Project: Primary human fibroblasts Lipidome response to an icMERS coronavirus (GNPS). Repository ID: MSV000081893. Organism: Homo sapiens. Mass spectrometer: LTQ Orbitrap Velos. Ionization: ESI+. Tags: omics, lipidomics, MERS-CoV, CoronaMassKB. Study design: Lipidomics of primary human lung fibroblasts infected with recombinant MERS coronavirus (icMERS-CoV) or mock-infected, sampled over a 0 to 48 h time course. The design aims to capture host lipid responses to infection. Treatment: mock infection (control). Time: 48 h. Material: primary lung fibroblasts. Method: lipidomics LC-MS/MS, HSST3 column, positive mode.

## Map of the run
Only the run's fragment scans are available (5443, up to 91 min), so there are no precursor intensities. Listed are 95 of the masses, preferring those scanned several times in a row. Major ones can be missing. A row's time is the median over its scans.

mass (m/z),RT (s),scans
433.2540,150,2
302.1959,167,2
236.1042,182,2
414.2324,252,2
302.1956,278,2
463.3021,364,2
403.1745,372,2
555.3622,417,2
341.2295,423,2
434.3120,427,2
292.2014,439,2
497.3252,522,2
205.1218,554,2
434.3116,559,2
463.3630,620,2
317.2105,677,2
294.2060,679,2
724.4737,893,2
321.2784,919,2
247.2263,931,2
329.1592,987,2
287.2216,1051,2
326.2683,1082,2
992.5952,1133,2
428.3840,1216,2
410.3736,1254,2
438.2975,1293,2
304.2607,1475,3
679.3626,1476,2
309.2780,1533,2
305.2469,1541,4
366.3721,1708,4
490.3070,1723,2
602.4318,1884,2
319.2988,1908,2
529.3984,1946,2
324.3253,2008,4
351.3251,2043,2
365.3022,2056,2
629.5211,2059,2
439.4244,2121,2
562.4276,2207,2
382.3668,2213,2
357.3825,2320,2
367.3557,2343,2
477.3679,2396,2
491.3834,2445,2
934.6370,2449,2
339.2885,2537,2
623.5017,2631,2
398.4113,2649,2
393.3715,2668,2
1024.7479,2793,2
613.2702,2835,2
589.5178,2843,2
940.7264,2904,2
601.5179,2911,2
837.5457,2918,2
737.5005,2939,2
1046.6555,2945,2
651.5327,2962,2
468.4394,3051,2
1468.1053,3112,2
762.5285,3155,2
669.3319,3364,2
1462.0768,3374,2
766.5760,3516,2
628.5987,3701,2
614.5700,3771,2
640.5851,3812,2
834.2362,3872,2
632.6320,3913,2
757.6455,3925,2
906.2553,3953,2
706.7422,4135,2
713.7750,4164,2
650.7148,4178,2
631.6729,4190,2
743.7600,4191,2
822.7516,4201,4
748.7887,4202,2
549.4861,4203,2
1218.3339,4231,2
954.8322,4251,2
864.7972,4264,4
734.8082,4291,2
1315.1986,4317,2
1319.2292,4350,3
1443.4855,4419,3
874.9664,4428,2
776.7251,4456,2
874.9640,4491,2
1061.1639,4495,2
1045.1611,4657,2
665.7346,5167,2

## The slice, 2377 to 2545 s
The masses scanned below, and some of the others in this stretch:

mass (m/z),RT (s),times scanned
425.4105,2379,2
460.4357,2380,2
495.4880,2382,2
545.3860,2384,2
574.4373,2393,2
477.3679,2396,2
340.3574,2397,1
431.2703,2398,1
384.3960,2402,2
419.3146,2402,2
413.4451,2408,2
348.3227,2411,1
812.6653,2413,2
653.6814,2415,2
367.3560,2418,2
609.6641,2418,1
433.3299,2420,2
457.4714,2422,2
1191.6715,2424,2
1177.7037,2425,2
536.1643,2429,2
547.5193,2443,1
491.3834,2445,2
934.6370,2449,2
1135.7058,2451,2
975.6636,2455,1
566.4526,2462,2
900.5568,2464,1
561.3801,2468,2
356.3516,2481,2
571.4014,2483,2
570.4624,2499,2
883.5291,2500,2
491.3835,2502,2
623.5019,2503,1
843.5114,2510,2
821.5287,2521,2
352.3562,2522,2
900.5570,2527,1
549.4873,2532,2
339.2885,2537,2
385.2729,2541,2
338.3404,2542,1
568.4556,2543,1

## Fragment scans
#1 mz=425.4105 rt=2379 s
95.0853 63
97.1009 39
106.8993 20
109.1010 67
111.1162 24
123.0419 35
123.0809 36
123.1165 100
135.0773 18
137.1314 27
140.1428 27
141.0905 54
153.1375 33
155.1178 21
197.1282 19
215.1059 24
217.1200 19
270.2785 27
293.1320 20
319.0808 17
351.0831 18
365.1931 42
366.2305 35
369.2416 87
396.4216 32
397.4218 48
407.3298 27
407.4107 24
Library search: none. Formula: undetermined. Low-mass fragments fit 140.1428 C9H18N+, 137.1314 C10H17+, 123.1165 C9H15+, 123.0809 C8H11O+, 111.1162 C8H15+, 109.1010 C8H13+, 97.1009 C7H13+, 95.0853 C7H11+.

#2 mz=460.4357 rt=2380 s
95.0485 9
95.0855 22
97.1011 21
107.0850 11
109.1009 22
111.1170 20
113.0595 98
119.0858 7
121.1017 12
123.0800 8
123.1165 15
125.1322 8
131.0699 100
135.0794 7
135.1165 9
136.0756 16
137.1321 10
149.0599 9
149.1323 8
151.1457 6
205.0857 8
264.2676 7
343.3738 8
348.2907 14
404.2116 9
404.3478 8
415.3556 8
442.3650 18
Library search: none. Candidate ion formulas, none certain: C27H58NO4+, score 0.55. Assuming C27H58NO4+: fragments: 149.1323 C11H17+, 137.1321 C10H17+, 135.1165 C10H15+, 135.0794 C9H11O+, 131.0699 C6H11O3+, 125.1322 C9H17+, 123.1165 C9H15+, 123.0800 C8H11O+, 121.1017 C9H13+, 119.0858 C9H11+, 113.0595 C6H9O2+, 111.1170 C8H15+, 109.1009 C8H13+, 107.0850 C8H11+, 97.1011 C7H13+, 95.0855 C7H11+, 95.0485 C6H7O+.

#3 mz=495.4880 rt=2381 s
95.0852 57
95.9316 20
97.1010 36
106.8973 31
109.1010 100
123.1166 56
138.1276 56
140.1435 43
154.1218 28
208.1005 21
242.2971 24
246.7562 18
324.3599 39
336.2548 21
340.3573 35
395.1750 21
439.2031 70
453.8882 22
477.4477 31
Tentative composition C31H63N2O2+. This ion alone may not settle the call.
Assigned peaks:
95.0852 C7H11+
97.1010 C7H13+
109.1010 C8H13+
123.1166 C9H15+
138.1276 C9H16N+
140.1435 C9H18N+
154.1218 C9H16NO+
324.3599 C22H46N+
340.3573 C22H46NO+

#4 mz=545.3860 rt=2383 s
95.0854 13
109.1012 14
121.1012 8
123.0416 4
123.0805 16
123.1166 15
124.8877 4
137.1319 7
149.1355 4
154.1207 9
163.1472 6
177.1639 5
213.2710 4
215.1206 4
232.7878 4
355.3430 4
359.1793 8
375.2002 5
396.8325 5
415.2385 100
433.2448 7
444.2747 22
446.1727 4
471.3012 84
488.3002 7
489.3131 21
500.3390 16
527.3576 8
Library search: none. Formula: undetermined. Low-mass fragments fit 163.1472 C12H19+, 137.1319 C10H17+, 123.1166 C9H15+, 123.0805 C8H11O+, 121.1012 C9H13+, 109.1012 C8H13+, 95.0854 C7H11+.

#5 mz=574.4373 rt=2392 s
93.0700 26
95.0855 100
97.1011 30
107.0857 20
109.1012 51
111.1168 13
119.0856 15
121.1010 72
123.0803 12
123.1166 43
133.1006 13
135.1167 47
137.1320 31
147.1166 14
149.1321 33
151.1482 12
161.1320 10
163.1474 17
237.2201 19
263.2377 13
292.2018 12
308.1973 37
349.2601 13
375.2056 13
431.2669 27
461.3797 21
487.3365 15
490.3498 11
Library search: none. Formula: undetermined. Low-mass fragments fit 163.1474 C12H19+, 161.1320 C12H17+, 151.1482 C11H19+, 149.1321 C11H17+, 147.1166 C11H15+, 137.1320 C10H17+, 135.1167 C10H15+, 133.1006 C10H13+, 123.1166 C9H15+, 121.1010 C9H13+, 119.0856 C9H11+, 111.1168 C8H15+, 109.1012 C8H13+, 107.0857 C8H11+, 97.1011 C7H13+, 95.0855 C7H11+, 93.0700 C7H9+.

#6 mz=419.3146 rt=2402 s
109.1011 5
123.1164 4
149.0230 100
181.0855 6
Ion C26H43O4+, likely [M+H]+ of C26H42O4; structure open.
Candidates for C26H42O4 [M+H]+, with the chance of each:
2-(16-methylheptadecoxycarbonyl)benzoic acid, CC(C)CCCCCCCCCCCCCCCOC(=O)c1ccccc1C(=O)O, p=0.06
2-octadecoxycarbonylbenzoic acid, CCCCCCCCCCCCCCCCCCOC(=O)c1ccccc1C(=O)O, p=0.05
not listed, p=0.89
Assigned peaks:
109.1011 C8H13+
149.0230 C8H5O3+
181.0855 C10H13O3+

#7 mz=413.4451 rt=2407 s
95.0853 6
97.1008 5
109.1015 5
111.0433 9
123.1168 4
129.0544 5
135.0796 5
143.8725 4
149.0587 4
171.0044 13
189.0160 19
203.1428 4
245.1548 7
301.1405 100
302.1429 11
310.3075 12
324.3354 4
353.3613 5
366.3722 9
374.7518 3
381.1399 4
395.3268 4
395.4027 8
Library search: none. Formula: undetermined. Low-mass fragments fit 109.1015 C8H13+, 97.1008 C7H13+, 95.0853 C7H11+.

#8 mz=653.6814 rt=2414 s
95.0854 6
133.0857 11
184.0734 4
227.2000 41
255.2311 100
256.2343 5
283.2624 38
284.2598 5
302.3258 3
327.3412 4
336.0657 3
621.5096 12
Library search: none. Candidate ion formulas, none certain: C43H89O3+, score 0.30. Low-mass fragments fit 95.0854 C7H11+.

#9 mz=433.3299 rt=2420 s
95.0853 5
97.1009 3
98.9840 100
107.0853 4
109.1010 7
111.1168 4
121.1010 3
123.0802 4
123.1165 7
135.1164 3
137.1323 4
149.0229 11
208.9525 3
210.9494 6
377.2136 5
Tentative composition C27H45O4+. This scan alone may not settle the call. Much of the strong signal is not assigned to this ion.

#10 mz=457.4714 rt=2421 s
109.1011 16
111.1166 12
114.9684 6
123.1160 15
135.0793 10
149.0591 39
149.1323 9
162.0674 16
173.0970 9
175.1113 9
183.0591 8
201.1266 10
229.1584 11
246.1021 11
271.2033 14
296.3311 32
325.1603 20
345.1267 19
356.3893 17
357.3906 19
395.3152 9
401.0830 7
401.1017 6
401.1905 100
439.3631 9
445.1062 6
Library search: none. Formula: undetermined. Low-mass fragments fit 149.1323 C11H17+, 123.1160 C9H15+, 111.1166 C8H15+, 109.1011 C8H13+.

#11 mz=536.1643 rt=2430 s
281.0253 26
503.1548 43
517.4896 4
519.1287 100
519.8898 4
Likely siloxane background ion. This scan alone may not settle the call.

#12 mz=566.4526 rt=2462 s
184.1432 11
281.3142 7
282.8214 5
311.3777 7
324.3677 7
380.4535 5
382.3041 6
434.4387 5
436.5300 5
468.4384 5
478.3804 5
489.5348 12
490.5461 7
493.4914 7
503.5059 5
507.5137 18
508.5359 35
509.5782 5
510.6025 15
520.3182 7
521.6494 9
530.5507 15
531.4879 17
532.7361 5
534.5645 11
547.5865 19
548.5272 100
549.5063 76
Ion formula C30H65NO6P+; adduct and structure open. This scan alone may not settle the call.

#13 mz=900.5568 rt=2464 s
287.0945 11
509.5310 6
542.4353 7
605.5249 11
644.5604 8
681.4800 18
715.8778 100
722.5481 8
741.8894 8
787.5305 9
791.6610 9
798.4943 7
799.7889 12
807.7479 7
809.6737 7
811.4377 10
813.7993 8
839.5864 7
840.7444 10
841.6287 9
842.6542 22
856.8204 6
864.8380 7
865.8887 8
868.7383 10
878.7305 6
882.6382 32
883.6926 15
Tentative composition C47H83NO13P+.

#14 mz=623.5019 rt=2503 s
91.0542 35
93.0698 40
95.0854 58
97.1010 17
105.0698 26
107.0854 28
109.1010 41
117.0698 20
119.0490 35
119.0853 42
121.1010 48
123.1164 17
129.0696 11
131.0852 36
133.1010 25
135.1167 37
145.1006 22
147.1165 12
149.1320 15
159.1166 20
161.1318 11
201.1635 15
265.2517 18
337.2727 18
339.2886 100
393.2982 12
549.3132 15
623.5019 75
Ion formula C41H67O4+; adduct and structure open. Likely class: Glycerolipids.
Assigned peaks:
91.0542 C7H7+
93.0698 C7H9+
95.0854 C7H11+
97.1010 C7H13+
105.0698 C8H9+
107.0854 C8H11+
109.1010 C8H13+
117.0698 C9H9+
119.0490 C8H7O+
119.0853 C9H11+
121.1010 C9H13+
123.1164 C9H15+
129.0696 C10H9+
131.0852 C10H11+
133.1010 C10H13+
135.1167 C10H15+
145.1006 C11H13+
147.1165 C11H15+
149.1320 C11H17+
159.1166 C12H15+
161.1318 C12H17+
201.1635 C15H21+
265.2517 C18H33O+
337.2727 C21H37O3+
339.2886 C21H39O3+
393.2982 C24H41O4+
623.5019 precursor

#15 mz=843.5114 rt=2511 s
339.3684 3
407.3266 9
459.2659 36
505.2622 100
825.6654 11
Tentative composition C46H77NaO10P+. This scan alone may not settle the call. Much of the strong signal is not assigned to this ion.

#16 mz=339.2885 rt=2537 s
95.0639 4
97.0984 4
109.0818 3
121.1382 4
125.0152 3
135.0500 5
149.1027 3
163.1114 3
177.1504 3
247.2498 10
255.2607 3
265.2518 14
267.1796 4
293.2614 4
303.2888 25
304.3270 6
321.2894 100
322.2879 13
Tentative composition C21H39O3+. Much of the strong signal is not assigned to this ion.

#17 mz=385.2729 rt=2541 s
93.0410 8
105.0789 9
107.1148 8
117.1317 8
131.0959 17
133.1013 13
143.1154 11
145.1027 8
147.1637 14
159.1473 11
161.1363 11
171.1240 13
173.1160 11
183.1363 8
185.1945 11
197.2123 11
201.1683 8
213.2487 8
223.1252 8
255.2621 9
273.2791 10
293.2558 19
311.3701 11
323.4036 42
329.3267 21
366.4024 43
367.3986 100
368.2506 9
Ion formula C25H37O3+; adduct and structure open. This scan alone may not settle the call. Much of the strong signal is not assigned to this ion.

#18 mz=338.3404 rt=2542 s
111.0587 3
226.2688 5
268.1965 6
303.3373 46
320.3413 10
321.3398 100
Tentative composition C22H44NO+.

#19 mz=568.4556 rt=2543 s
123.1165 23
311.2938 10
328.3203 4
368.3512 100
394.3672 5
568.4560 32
Ion C33H62NO6+, likely [M+H]+ of C33H61NO6; structure open.
Candidates for C33H61NO6 [M+H]+, with the chance of each:
CCCCCCCCCCCCCCCCCC(=O)OCCN1C(C)(C)CC(OC(=O)CCC(=O)O)CC1(C)C (in silico), p=0.21
not listed, p=0.79
Assigned peaks:
123.1165 C9H15+
311.2938 C20H39O2+
328.3203 C20H42NO2+
368.3512 C23H46NO2+
394.3672 C25H48NO2+
568.4560 precursor

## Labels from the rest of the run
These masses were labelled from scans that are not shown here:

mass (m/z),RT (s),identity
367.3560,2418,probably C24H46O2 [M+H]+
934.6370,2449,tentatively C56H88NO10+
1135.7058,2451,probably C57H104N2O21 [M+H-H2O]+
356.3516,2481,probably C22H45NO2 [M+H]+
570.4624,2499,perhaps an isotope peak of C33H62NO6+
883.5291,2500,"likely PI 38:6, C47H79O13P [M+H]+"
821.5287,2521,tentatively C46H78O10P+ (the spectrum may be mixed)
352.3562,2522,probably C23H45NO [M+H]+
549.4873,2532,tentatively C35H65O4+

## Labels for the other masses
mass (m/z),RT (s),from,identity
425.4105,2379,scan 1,unknown
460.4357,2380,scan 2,unknown
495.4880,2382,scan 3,tentatively C31H63N2O2+
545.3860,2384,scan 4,unknown
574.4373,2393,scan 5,unknown
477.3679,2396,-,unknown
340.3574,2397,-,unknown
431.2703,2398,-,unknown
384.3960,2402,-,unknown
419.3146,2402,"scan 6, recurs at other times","probably C26H42O4 [M+H]+ (perhaps background, or a peak's tail)"
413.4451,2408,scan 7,unknown
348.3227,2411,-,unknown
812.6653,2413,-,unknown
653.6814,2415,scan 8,unknown
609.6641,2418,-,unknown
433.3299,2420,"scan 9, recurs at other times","tentatively C27H45O4+ (the spectrum may be mixed) (perhaps background, or a peak's tail)"
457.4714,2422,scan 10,unknown
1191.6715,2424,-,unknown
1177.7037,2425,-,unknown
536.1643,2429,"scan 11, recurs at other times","probably a siloxane background ion (perhaps background, or a peak's tail)"
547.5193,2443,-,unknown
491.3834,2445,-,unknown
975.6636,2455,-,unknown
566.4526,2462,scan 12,probably C30H65NO6P+
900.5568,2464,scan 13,tentatively C47H83NO13P+
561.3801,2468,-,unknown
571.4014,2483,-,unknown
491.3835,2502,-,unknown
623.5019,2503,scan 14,C41H67O4+
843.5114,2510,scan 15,tentatively C46H77NaO10P+ (the spectrum may be mixed)
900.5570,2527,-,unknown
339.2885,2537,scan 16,tentatively C21H39O3+ (the spectrum may be mixed)
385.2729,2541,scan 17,probably C25H37O3+ (the spectrum may be mixed)
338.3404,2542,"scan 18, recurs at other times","tentatively C22H44NO+ (perhaps background, or a peak's tail)"
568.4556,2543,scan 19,probably C33H61NO6 [M+H]+